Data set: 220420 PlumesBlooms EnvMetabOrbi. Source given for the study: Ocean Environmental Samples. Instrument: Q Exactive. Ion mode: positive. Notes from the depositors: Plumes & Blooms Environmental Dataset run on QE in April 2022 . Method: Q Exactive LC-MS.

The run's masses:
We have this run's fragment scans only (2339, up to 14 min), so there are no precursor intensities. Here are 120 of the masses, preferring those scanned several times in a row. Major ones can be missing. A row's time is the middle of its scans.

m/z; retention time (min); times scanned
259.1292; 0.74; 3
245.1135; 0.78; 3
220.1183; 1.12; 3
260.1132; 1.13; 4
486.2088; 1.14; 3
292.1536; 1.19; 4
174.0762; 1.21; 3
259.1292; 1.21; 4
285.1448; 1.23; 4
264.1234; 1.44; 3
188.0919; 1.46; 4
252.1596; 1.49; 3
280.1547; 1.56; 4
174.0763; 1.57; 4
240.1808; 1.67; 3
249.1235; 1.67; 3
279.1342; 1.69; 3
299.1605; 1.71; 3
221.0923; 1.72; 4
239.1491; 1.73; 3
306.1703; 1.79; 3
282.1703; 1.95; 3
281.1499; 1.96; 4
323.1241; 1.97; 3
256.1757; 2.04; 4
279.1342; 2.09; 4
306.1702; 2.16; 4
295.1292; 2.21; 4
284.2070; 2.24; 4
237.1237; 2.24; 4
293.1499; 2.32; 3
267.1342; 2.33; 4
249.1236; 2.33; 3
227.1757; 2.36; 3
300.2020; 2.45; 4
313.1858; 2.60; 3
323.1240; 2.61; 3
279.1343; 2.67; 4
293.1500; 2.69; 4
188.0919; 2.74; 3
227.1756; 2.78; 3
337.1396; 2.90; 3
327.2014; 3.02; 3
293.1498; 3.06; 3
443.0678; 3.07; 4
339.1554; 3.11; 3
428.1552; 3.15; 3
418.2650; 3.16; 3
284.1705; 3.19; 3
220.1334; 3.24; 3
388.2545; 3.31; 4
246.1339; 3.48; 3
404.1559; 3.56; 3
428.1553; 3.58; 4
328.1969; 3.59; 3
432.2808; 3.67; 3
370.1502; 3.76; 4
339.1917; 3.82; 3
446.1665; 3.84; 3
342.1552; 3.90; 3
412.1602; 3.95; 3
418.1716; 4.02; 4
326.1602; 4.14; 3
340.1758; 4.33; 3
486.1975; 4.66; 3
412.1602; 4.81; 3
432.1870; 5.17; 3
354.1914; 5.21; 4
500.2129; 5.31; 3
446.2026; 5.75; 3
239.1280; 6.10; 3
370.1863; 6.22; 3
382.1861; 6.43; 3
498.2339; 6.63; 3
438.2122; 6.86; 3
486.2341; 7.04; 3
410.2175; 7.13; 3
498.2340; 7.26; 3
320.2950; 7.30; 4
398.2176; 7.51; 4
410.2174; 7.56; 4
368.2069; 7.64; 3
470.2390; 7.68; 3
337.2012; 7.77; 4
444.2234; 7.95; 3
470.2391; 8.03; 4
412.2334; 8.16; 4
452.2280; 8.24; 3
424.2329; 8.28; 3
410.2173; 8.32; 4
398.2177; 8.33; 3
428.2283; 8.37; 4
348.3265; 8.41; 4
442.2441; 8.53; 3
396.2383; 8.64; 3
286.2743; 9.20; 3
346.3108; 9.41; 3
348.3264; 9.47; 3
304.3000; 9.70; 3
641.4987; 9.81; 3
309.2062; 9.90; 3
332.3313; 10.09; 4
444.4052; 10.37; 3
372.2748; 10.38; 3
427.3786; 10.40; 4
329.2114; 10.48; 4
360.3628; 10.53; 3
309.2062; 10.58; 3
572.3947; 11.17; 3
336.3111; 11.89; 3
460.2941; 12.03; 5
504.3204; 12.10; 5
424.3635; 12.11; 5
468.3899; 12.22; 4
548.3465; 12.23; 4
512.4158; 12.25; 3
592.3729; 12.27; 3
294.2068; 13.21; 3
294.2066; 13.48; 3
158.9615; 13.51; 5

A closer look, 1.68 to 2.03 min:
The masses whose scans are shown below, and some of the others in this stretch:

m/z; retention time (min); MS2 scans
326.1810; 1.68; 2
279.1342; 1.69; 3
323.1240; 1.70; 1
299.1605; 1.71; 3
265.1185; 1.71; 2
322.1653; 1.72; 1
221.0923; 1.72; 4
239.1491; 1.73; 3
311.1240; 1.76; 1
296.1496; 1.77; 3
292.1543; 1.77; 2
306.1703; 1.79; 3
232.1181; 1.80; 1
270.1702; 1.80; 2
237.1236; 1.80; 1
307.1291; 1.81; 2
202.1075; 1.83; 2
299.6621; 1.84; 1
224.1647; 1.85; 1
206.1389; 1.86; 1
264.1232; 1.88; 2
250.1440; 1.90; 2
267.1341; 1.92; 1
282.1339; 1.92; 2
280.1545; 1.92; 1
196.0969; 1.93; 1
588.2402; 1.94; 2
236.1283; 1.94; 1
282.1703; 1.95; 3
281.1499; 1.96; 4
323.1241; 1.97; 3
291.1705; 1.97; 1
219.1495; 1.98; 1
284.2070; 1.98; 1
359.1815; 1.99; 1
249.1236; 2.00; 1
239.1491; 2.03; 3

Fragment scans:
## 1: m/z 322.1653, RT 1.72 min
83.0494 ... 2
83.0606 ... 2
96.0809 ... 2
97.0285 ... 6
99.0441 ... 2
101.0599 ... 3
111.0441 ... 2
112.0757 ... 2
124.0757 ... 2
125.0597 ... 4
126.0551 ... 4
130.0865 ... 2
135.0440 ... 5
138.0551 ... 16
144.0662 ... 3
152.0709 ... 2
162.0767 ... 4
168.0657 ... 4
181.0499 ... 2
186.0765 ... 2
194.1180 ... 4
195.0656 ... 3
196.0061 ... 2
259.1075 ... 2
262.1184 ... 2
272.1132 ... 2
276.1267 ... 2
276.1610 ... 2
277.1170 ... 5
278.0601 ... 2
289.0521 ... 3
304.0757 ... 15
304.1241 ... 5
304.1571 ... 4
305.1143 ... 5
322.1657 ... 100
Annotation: Likely formula C17H23NO5 ([M+H]+, ion C17H24NO5+). (p = 0.78).
Assigned peaks:
  83.0494 = C5H7O+
  96.0809 = C6H10N+
  97.0285 = C5H5O2+
  99.0441 = C5H7O2+
  101.0599 = C5H9O2+
  111.0441 = C6H7O2+
  112.0757 = C6H10NO+
  124.0757 = C7H10NO+
  125.0597 = C7H9O2+
  126.0551 = C6H8NO2+
  130.0865 = C6H12NO2+
  135.0440 = C8H7O2+
  138.0551 = C7H8NO2+
  144.0662 = C6H10NO3+
  152.0709 = C8H10NO2+
  162.0767 = C6H12NO4+
  168.0657 = C8H10NO3+
  181.0499 = C9H9O4+
  186.0765 = C8H12NO4+
  194.1180 = C11H16NO2+
  195.0656 = C10H11O4+
  322.1657 = precursor

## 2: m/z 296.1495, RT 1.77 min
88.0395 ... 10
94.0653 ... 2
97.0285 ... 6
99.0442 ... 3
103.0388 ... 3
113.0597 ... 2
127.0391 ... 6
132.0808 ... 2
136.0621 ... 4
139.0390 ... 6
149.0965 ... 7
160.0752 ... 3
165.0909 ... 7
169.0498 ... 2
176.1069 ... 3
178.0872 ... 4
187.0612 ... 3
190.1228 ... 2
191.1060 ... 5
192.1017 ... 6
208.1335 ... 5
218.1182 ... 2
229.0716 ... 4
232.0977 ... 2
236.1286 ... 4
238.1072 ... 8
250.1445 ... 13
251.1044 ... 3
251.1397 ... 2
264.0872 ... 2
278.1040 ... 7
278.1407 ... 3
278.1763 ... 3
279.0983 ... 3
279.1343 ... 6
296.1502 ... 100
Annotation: Likely formula C15H21NO5 ([M+H]+, ion C15H22NO5+). (p = 0.88).
Assigned peaks:
  88.0395 = C3H6NO2+
  94.0653 = C6H8N+
  97.0285 = C5H5O2+
  99.0442 = C5H7O2+
  103.0388 = C4H7O3+
  113.0597 = C6H9O2+
  127.0391 = C6H7O3+
  132.0808 = C9H10N+
  139.0390 = C7H7O3+
  149.0965 = C10H13O+
  160.0752 = C10H10NO+
  165.0909 = C10H13O2+
  169.0498 = C8H9O4+
  176.1069 = C11H14NO+
  178.0872 = C10H12NO2+
  187.0612 = C8H11O5+
  190.1228 = C12H16NO+
  191.1060 = C12H15O2+
  192.1017 = C11H14NO2+
  208.1335 = C12H18NO2+ loss of C3H4O3
  218.1182 = C13H16NO2+ loss of C2H6O3
  232.0977 = C13H14NO3+
  236.1286 = C13H18NO3+ loss of C2H4O2
  238.1072 = C12H16NO4+ loss of C3H6O
  250.1445 = C14H20NO3+ loss of CH2O2
  296.1502 = precursor

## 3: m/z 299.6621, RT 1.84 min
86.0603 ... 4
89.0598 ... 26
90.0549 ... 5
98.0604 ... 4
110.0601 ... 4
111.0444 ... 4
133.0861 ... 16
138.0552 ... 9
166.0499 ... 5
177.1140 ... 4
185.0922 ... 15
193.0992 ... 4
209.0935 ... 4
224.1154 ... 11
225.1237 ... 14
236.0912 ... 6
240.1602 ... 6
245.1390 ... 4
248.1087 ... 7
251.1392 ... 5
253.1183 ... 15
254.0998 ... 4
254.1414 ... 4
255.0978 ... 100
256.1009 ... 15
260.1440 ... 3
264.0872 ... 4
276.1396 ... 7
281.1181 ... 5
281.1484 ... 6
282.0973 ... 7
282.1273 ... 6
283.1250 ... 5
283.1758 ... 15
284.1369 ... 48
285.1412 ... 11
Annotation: Low-mass fragments fit 89.0598 C4H9O2+. Commonly read as 89.0598 (polyethylene glycol unit), though other structures fit.

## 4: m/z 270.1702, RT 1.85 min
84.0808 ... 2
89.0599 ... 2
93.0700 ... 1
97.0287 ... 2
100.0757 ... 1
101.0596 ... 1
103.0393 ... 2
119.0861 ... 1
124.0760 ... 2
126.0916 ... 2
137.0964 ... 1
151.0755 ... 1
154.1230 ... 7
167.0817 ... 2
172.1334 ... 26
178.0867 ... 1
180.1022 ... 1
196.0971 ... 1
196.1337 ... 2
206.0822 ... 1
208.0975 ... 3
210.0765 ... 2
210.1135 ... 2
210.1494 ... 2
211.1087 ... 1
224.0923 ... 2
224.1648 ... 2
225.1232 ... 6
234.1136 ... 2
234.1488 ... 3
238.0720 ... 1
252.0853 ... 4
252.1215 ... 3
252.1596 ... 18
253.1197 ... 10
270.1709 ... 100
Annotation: Likely formula C14H23NO4 ([M+H]+, ion C14H24NO4+). (p = 0.82).
Assigned peaks:
  84.0808 = C5H10N+
  93.0700 = C7H9+
  97.0287 = C5H5O2+
  100.0757 = C5H10NO+
  101.0596 = C5H9O2+
  103.0393 = C4H7O3+
  119.0861 = C9H11+
  124.0760 = C7H10NO+
  126.0916 = C7H12NO+
  137.0964 = C9H13O+
  151.0755 = C9H11O2+
  154.1230 = C9H16NO+
  172.1334 = C9H18NO2+ loss of C5H6O2
  180.1022 = C10H14NO2+ loss of C4H10O2
  196.0971 = C10H14NO3+ loss of C4H10O
  196.1337 = C11H18NO2+ loss of C3H6O2
  208.0975 = C11H14NO3+
  210.1135 = C11H16NO3+ loss of C3H8O
  210.1494 = C12H20NO2+ loss of C2H4O2
  224.1648 = C13H22NO2+ loss of CH2O2
  234.1488 = C14H20NO2+ loss of 2 H2O
  252.1596 = C14H22NO3+ loss of H2O
  270.1709 = precursor

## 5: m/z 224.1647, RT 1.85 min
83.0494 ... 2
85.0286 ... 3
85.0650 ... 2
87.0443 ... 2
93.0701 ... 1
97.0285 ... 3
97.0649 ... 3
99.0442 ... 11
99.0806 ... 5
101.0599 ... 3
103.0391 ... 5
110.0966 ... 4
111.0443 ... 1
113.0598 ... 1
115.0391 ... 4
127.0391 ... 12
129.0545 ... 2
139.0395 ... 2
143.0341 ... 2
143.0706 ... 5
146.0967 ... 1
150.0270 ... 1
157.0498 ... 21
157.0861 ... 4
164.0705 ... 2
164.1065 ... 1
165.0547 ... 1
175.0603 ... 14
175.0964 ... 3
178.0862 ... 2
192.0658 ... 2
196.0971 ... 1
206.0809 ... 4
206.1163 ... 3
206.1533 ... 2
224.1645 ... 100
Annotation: Tentative composition C13H22NO2+. This ion alone may not settle the call.

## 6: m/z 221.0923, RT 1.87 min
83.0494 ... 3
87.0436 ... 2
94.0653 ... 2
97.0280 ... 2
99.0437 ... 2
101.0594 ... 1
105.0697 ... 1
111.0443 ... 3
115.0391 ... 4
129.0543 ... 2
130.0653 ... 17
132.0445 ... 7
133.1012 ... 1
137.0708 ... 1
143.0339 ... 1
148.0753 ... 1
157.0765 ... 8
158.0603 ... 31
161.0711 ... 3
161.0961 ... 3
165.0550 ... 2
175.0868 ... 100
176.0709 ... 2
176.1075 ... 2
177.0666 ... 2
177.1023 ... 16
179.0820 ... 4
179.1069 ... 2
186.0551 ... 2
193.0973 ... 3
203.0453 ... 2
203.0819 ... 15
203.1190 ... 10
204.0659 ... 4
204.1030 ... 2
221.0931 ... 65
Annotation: [M+H]+ of C11H12N2O3; best candidate, uncertain: Oxindolylalanine, NC(CC1C(=O)Nc2ccccc21)C(=O)O. (p = 0.61).
Assigned peaks:
  130.0653 = C9H8N+ loss of C2H5NO3
  132.0445 = C8H6NO+ loss of C3H7NO2
  157.0765 = C10H9N2+ loss of CH2O2 + H2O
  158.0603 = C10H8NO+ loss of CH5NO2
  175.0868 = C10H11N2O+ loss of CH2O2
  177.1023 = C10H13N2O+ loss of CO2
  179.0820 = C9H11N2O2+ loss of C2H2O
  203.0819 = C11H11N2O2+ loss of H2O
  204.0659 = C11H10NO3+ loss of NH3
  221.0931 = precursor
Candidates for C11H12N2O3 [M+H]+, with the chance of each:
  Oxindolylalanine, NC(CC1C(=O)Nc2ccccc21)C(=O)O: 0.61
  O=C(O)C1CC2c3ccccc3NOC2N1: 0.04
  2-(3-amino-2-oxo-3,4-dihydro-1H-quinolin-4-yl)acetic acid, NC1C(=O)Nc2ccccc2C1CC(=O)O: 0.04
  O=C(O)C1CC2(O)c3ccccc3NC2N1: 0.03
  not listed: 0.28

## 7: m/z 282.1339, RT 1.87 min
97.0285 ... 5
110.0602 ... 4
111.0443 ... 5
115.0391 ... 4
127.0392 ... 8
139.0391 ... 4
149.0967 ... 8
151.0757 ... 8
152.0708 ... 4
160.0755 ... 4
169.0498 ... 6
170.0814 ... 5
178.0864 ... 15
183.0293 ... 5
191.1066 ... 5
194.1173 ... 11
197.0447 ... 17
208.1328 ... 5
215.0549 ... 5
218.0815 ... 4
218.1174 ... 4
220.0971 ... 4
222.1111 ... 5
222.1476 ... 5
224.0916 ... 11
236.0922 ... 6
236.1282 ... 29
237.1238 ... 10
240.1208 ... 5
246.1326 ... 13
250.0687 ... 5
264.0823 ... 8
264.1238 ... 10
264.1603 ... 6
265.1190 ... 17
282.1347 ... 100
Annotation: [M+H]+ of C14H19NO5; a weak lead is CC(=O)CC(C)NC(Cc1ccc(O)c(O)c1)C(=O)O or something close to it. (p = 0.69).
Assigned peaks:
  97.0285 = C5H5O2+
  110.0602 = C6H8NO+
  111.0443 = C6H7O2+
  115.0391 = C5H7O3+
  127.0392 = C6H7O3+
  139.0391 = C7H7O3+
  149.0967 = C10H13O+
  151.0757 = C9H11O2+
  152.0708 = C8H10NO2+
  160.0755 = C10H10NO+
  169.0498 = C8H9O4+
  170.0814 = C8H12NO3+
  178.0864 = C10H12NO2+
  183.0293 = C8H7O5+ loss of C6H13N
  191.1066 = C12H15O2+ loss of C2H5NO3
  194.1173 = C11H16NO2+ loss of C3H4O3
  197.0447 = C9H9O5+ loss of C5H11N
  208.1328 = C12H18NO2+ loss of C2H2O3
  218.0815 = C12H12NO3+
  218.1174 = C13H16NO2+ loss of CH2O2 + H2O
  220.0971 = C12H14NO3+ loss of C2H6O2
  224.0916 = C11H14NO4+ loss of C3H6O
  236.0922 = C12H14NO4+ loss of C2H6O
  236.1282 = C13H18NO3+ loss of CH2O2
  264.1238 = C14H18NO4+ loss of H2O
  282.1347 = precursor

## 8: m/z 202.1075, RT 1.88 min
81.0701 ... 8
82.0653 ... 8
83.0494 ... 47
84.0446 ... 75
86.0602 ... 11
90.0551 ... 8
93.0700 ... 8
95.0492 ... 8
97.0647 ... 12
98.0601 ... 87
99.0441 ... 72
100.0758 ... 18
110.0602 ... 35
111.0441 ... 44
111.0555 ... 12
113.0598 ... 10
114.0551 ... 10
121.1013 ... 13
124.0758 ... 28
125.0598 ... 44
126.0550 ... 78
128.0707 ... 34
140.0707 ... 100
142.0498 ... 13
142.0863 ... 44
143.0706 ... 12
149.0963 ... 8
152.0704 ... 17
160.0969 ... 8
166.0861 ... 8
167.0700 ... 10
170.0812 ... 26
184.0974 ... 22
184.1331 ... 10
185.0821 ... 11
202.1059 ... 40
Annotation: Ion formula C9H16NO4+; adduct and structure open. (p = 1.00).
Assigned peaks:
  81.0701 = C6H9+
  82.0653 = C5H8N+
  83.0494 = C5H7O+
  84.0446 = C4H6NO+
  86.0602 = C4H8NO+
  90.0551 = C3H8NO2+
  93.0700 = C7H9+
  95.0492 = C6H7O+
  97.0647 = C6H9O+
  98.0601 = C5H8NO+
  99.0441 = C5H7O2+
  100.0758 = C5H10NO+
  110.0602 = C6H8NO+ loss of C3H8O3
  111.0441 = C6H7O2+ loss of C3H9NO2
  113.0598 = C6H9O2+ loss of C3H7NO2
  114.0551 = C5H8NO2+ loss of C4H8O2
  124.0758 = C7H10NO+ loss of C2H6O3
  125.0598 = C7H9O2+ loss of C2H7NO2
  126.0550 = C6H8NO2+ loss of C3H8O2
  128.0707 = C6H10NO2+ loss of C3H6O2
  140.0707 = C7H10NO2+ loss of C2H6O2
  142.0498 = C6H8NO3+ loss of C3H8O
  142.0863 = C7H12NO2+ loss of C2H4O2
  143.0706 = C7H11O3+ loss of C2H5NO
  152.0704 = C8H10NO2+
  160.0969 = C7H14NO3+ loss of C2H2O
  166.0861 = C9H12NO2+ loss of 2 H2O
  167.0700 = C9H11O3+ loss of H2O + NH3
  170.0812 = C8H12NO3+ loss of CH4O
  184.0974 = C9H14NO3+ loss of H2O
  202.1059 = precursor

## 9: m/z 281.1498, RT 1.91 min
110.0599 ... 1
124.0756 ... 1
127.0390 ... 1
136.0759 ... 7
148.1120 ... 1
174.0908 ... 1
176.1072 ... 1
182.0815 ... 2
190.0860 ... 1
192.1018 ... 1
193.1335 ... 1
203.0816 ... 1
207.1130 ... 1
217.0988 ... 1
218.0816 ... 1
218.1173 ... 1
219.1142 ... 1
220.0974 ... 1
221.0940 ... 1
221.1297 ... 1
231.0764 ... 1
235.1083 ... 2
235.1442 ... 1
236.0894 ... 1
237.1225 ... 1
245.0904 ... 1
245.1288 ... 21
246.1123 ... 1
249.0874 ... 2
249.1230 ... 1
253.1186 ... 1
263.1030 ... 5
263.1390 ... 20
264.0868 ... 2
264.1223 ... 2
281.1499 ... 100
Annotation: Ion formula C14H21N2O4+; adduct and structure open. (p = 0.95).
Assigned peaks:
  124.0756 = C7H10NO+
  127.0390 = C6H7O3+
  136.0759 = C8H10NO+
  148.1120 = C10H14N+
  182.0815 = C9H12NO3+ loss of C5H9NO
  192.1018 = C11H14NO2+ loss of C3H7NO2
  207.1130 = C11H15N2O2+ loss of C3H6O2
  218.0816 = C12H12NO3+
  221.1297 = C12H17N2O2+ loss of C2H4O2
  235.1083 = C12H15N2O3+ loss of C2H6O
  235.1442 = C13H19N2O2+ loss of CH2O2
  245.1288 = C14H17N2O2+ loss of 2 H2O
  249.1230 = C13H17N2O3+ loss of CH4O
  263.1390 = C14H19N2O3+ loss of H2O
  281.1499 = precursor

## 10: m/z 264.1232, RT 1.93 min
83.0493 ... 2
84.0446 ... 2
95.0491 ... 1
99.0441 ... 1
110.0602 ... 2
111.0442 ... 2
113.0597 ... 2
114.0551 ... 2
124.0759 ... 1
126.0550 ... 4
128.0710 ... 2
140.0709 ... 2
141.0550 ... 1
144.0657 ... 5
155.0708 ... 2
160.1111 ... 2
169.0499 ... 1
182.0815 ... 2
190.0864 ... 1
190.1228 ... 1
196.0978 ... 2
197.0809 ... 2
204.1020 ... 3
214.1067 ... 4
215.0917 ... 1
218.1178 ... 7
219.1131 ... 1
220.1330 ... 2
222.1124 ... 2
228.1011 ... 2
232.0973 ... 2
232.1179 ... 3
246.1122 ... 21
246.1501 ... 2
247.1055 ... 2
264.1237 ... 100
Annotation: Ion formula C14H18NO4+; adduct and structure open. (p = 1.00).
Assigned peaks:
  83.0493 = C5H7O+
  84.0446 = C4H6NO+
  95.0491 = C6H7O+
  99.0441 = C5H7O2+
  110.0602 = C6H8NO+
  111.0442 = C6H7O2+
  113.0597 = C6H9O2+
  114.0551 = C5H8NO2+
  124.0759 = C7H10NO+
  126.0550 = C6H8NO2+
  128.0710 = C6H10NO2+
  140.0709 = C7H10NO2+
  141.0550 = C7H9O3+
  144.0657 = C6H10NO3+
  155.0708 = C8H11O3+
  169.0499 = C8H9O4+ loss of C6H9N
  182.0815 = C9H12NO3+ loss of C5H6O
  190.0864 = C11H12NO2+ loss of C3H6O2
  190.1228 = C12H16NO+ loss of C2H2O3
  196.0978 = C10H14NO3+ loss of C4H4O
  197.0809 = C10H13O4+ loss of C4H5N
  204.1020 = C12H14NO2+ loss of C2H4O2
  214.1067 = C10H16NO4+ loss of C4H2
  218.1178 = C13H16NO2+ loss of CH2O2
  220.1330 = C13H18NO2+ loss of CO2
  222.1124 = C12H16NO3+ loss of C2H2O
  232.0973 = C13H14NO3+ loss of CH4O
  246.1122 = C14H16NO3+ loss of H2O
  264.1237 = precursor

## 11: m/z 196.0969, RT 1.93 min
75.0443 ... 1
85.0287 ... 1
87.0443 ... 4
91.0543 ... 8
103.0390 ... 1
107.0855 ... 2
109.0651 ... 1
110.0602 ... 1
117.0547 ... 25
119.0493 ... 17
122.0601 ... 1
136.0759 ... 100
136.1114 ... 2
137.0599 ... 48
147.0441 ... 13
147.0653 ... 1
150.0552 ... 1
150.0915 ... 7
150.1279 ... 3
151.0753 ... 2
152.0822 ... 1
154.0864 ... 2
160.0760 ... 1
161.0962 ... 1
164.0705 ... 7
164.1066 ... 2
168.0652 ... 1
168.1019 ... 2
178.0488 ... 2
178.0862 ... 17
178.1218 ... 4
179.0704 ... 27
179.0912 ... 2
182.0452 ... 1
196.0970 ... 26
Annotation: C10H13NO3, [M+H]+: Tyrosine methyl ester or an isomer (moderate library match). C(=O)(OC)C(N)Cc1ccc(O)cc1.
Assigned peaks:
  91.0543 = C7H7+
  119.0493 = C8H7O+ loss of C2H7NO2
  136.0759 = C8H10NO+ loss of C2H4O2
  137.0599 = C8H9O2+ loss of C2H5NO
  147.0441 = C9H7O2+
  151.0753 = C9H11O2+ loss of CH3NO
  179.0704 = C10H11O3+ loss of NH3
  196.0970 = precursor

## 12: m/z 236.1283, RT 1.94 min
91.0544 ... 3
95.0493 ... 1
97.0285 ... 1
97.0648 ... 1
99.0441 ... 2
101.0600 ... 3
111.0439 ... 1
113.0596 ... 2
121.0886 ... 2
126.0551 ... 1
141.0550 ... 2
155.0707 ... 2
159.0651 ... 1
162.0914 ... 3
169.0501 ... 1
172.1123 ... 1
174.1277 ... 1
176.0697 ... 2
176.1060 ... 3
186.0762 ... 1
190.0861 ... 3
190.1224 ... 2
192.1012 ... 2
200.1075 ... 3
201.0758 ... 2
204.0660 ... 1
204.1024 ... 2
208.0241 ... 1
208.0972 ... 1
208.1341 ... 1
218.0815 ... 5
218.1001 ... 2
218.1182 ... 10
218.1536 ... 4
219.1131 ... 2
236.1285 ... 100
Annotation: Ion formula C13H18NO3+; adduct and structure open. (p = 1.00).
Assigned peaks:
  91.0544 = C7H7+
  95.0493 = C6H7O+
  97.0285 = C5H5O2+
  97.0648 = C6H9O+
  99.0441 = C5H7O2+
  101.0600 = C5H9O2+
  111.0439 = C6H7O2+
  113.0596 = C6H9O2+
  121.0886 = C8H11N+•
  126.0551 = C6H8NO2+
  141.0550 = C7H9O3+ loss of C6H9N
  155.0707 = C8H11O3+ loss of C5H7N
  162.0914 = C10H12NO+ loss of C3H6O2
  172.1123 = C12H14N+ loss of CH2O2 + H2O
  174.1277 = C12H16N+ loss of CH2O3
  190.0861 = C11H12NO2+ loss of C2H6O
  190.1224 = C12H16NO+ loss of CH2O2
  192.1012 = C11H14NO2+ loss of C2H4O
  200.1075 = C13H14NO+ loss of 2 H2O
  204.1024 = C12H14NO2+ loss of CH4O
  208.0972 = C11H14NO3+ loss of C2H4
  208.1341 = C12H18NO2+ loss of CO
  218.1182 = C13H16NO2+ loss of H2O
  236.1285 = precursor

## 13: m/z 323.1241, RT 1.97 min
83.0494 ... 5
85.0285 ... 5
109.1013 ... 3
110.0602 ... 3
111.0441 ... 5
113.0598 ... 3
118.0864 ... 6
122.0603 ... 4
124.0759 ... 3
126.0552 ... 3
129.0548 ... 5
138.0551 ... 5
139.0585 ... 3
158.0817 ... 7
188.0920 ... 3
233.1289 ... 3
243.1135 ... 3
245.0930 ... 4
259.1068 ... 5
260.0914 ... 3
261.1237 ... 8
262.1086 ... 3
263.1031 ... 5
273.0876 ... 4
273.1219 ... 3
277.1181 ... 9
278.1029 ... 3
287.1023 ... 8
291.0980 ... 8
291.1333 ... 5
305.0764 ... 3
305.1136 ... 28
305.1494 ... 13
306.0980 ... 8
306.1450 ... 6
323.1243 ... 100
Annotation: Ion formula C15H19N2O6+; adduct and structure open. (p = 0.96).
Assigned peaks:
  83.0494 = C5H7O+
  85.0285 = C4H5O2+
  109.1013 = C8H13+
  110.0602 = C6H8NO+
  111.0441 = C6H7O2+
  113.0598 = C6H9O2+
  118.0864 = C5H12NO2+
  122.0603 = C7H8NO+
  124.0759 = C7H10NO+
  126.0552 = C6H8NO2+
  129.0548 = C6H9O3+
  138.0551 = C7H8NO2+
  158.0817 = C7H12NO3+
  188.0920 = C8H14NO4+
  233.1289 = C13H17N2O2+ loss of C2H2O4
  243.1135 = C14H15N2O2+ loss of CH4O4
  245.0930 = C13H13N2O3+ loss of C2H6O3
  260.0914 = C14H14NO4+ loss of CH5NO2
  261.1237 = C14H17N2O3+ loss of CH2O3
  262.1086 = C14H16NO4+ loss of CH3NO2
  263.1031 = C13H15N2O4+ loss of C2H4O2
  273.0876 = C14H13N2O4+
  277.1181 = C14H17N2O4+ loss of CH2O2
  278.1029 = C14H16NO5+ loss of CH3NO
  287.1023 = C15H15N2O4+ loss of 2 H2O
  291.0980 = C14H15N2O5+ loss of CH4O
  305.1136 = C15H17N2O5+ loss of H2O
  306.0980 = C15H16NO6+ loss of NH3
  323.1243 = precursor

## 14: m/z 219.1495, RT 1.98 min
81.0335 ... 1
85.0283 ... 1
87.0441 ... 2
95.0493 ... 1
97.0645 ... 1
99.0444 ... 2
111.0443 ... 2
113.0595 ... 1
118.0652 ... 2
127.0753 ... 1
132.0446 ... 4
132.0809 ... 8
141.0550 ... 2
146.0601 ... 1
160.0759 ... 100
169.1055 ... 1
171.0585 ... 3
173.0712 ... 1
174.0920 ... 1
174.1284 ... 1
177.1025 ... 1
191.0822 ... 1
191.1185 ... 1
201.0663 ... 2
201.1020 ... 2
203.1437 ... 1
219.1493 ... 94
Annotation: Ion formula C13H19N2O+; adduct and structure open. (p = 1.00).
Assigned peaks:
  132.0809 = C9H10N+ loss of C4H9NO
  160.0759 = C10H10NO+ loss of C3H9N
  219.1493 = precursor
Candidates, with the chance of each:
  Cinobufotenine, C[N+](C)(C)CCc1c[nH]c2ccc(O)cc12 as [M]+: 0.18
  N-despropyl ropinirole, CCCNCCc1cccc2c1CC(=O)N2 as [M+H]+: 0.03
  not listed: 0.79

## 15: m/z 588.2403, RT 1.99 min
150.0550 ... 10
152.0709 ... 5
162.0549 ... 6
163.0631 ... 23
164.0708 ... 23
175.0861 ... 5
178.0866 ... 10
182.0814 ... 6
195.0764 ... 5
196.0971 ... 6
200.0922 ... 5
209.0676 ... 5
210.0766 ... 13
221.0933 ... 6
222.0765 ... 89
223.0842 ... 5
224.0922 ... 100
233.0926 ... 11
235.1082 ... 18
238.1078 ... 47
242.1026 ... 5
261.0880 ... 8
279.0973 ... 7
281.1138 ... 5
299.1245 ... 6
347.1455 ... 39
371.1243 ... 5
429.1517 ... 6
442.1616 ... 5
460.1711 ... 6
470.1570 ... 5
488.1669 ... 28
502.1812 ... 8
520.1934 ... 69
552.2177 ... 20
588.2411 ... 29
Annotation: Low-mass fragments fit 152.0709 C8H10NO2+. Tentative formulas, best first: C25H38N3O13+ 0.22.

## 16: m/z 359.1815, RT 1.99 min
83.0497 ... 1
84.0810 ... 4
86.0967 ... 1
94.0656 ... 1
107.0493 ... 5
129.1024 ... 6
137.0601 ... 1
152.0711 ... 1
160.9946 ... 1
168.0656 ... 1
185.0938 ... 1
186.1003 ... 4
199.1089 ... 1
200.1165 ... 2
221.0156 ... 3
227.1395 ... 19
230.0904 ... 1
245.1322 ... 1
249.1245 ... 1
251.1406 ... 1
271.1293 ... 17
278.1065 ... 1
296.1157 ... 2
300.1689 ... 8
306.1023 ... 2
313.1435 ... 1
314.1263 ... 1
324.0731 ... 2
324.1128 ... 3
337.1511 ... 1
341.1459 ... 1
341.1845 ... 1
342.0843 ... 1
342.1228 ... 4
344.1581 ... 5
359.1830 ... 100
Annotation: Precursor loses C5H8O4 to 227.1395. Tentative formulas, best first: C16H27N2O7+ 0.51. Top candidate: [M+H]+ of C16H26N2O7. Under C16H27N2O7+: assigned ions: 271.1293 C12H19N2O5+, 249.1245 C13H17N2O3+, 227.1395 C11H19N2O3+, 199.1089 C9H15N2O3+, 168.0656 C8H10NO3+, 137.0601 C8H9O2+, 129.1024 C6H13N2O+, 107.0493 C7H7O+, 86.0967 C5H12N+, 84.0810 C5H10N+.

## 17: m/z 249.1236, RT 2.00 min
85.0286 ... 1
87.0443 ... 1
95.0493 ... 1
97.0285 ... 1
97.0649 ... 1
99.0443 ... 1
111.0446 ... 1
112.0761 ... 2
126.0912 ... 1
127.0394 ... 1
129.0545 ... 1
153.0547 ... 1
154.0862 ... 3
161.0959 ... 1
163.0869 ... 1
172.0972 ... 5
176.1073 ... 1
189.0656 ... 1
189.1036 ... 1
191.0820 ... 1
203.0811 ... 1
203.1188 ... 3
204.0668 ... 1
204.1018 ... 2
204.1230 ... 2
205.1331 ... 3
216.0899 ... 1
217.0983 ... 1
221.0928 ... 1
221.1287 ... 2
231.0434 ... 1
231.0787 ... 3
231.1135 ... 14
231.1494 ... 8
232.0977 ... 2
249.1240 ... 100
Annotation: Ion formula C13H17N2O3+; adduct and structure open. (p = 0.99).
Assigned peaks:
  85.0286 = C4H5O2+
  87.0443 = C4H7O2+
  95.0493 = C6H7O+
  97.0285 = C5H5O2+
  97.0649 = C6H9O+
  99.0443 = C5H7O2+
  111.0446 = C6H7O2+
  112.0761 = C6H10NO+
  126.0912 = C7H12NO+
  127.0394 = C6H7O3+
  129.0545 = C6H9O3+
  153.0547 = C8H9O3+ loss of C5H8N2
  154.0862 = C8H12NO2+ loss of C5H5NO
  161.0959 = C11H13O+ loss of C2H4N2O2
  163.0869 = C9H11N2O+ loss of C4H6O2
  172.0972 = C8H14NO3+ loss of C5H3N
  176.1073 = C11H14NO+ loss of C2H3NO2
  189.0656 = C10H9N2O2+ loss of C3H8O
  191.0820 = C10H11N2O2+ loss of C3H6O
  203.0811 = C11H11N2O2+ loss of C2H6O
  203.1188 = C12H15N2O+ loss of CH2O2
  204.1018 = C12H14NO2+ loss of CH3NO
  205.1331 = C12H17N2O+ loss of CO2
  217.0983 = C12H13N2O2+ loss of CH4O
  221.0928 = C11H13N2O3+ loss of C2H4
  221.1287 = C12H17N2O2+ loss of CO
  231.1135 = C13H15N2O2+ loss of H2O
  232.0977 = C13H14NO3+ loss of NH3
  249.1240 = precursor

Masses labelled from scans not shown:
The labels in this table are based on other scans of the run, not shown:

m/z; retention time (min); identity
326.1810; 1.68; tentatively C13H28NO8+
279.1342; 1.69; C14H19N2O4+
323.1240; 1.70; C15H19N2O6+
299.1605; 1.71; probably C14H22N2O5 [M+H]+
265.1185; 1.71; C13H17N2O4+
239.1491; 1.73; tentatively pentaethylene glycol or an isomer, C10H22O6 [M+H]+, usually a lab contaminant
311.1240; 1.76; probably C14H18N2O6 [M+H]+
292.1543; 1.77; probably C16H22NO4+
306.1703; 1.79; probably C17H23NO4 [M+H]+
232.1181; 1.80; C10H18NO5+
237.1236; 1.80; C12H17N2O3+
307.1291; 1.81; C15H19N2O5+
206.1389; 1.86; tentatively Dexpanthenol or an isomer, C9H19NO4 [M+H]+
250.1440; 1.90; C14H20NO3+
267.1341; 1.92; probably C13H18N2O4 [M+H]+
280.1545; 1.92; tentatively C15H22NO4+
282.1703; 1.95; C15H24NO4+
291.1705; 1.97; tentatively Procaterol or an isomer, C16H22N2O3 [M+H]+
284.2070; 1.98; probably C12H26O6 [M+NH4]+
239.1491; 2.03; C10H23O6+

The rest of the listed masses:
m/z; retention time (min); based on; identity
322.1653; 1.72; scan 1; probably C17H23NO5 [M+H]+
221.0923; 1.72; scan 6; tentatively Oxindolylalanine, C11H12N2O3 [M+H]+
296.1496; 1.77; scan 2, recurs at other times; probably C15H21NO5 [M+H]+ (perhaps background, or a peak's tail)
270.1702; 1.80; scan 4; probably C14H23NO4 [M+H]+
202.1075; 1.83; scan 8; C9H16NO4+
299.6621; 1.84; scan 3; unknown
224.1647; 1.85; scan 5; tentatively C13H22NO2+
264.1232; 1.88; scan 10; C14H18NO4+
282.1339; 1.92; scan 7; tentatively CC(=O)CC(C)NC(Cc1ccc(O)c(O)c1)C(=O)O or an isomer, C14H19NO5 [M+H]+
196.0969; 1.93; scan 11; tentatively Tyrosine methyl ester or an isomer, C10H13NO3 [M+H]+
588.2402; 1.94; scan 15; unknown
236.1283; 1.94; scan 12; C13H18NO3+
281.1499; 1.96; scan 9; C14H21N2O4+
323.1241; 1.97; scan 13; C15H19N2O6+
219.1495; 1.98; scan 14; C13H19N2O+
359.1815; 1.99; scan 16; unknown
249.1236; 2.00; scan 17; C13H17N2O3+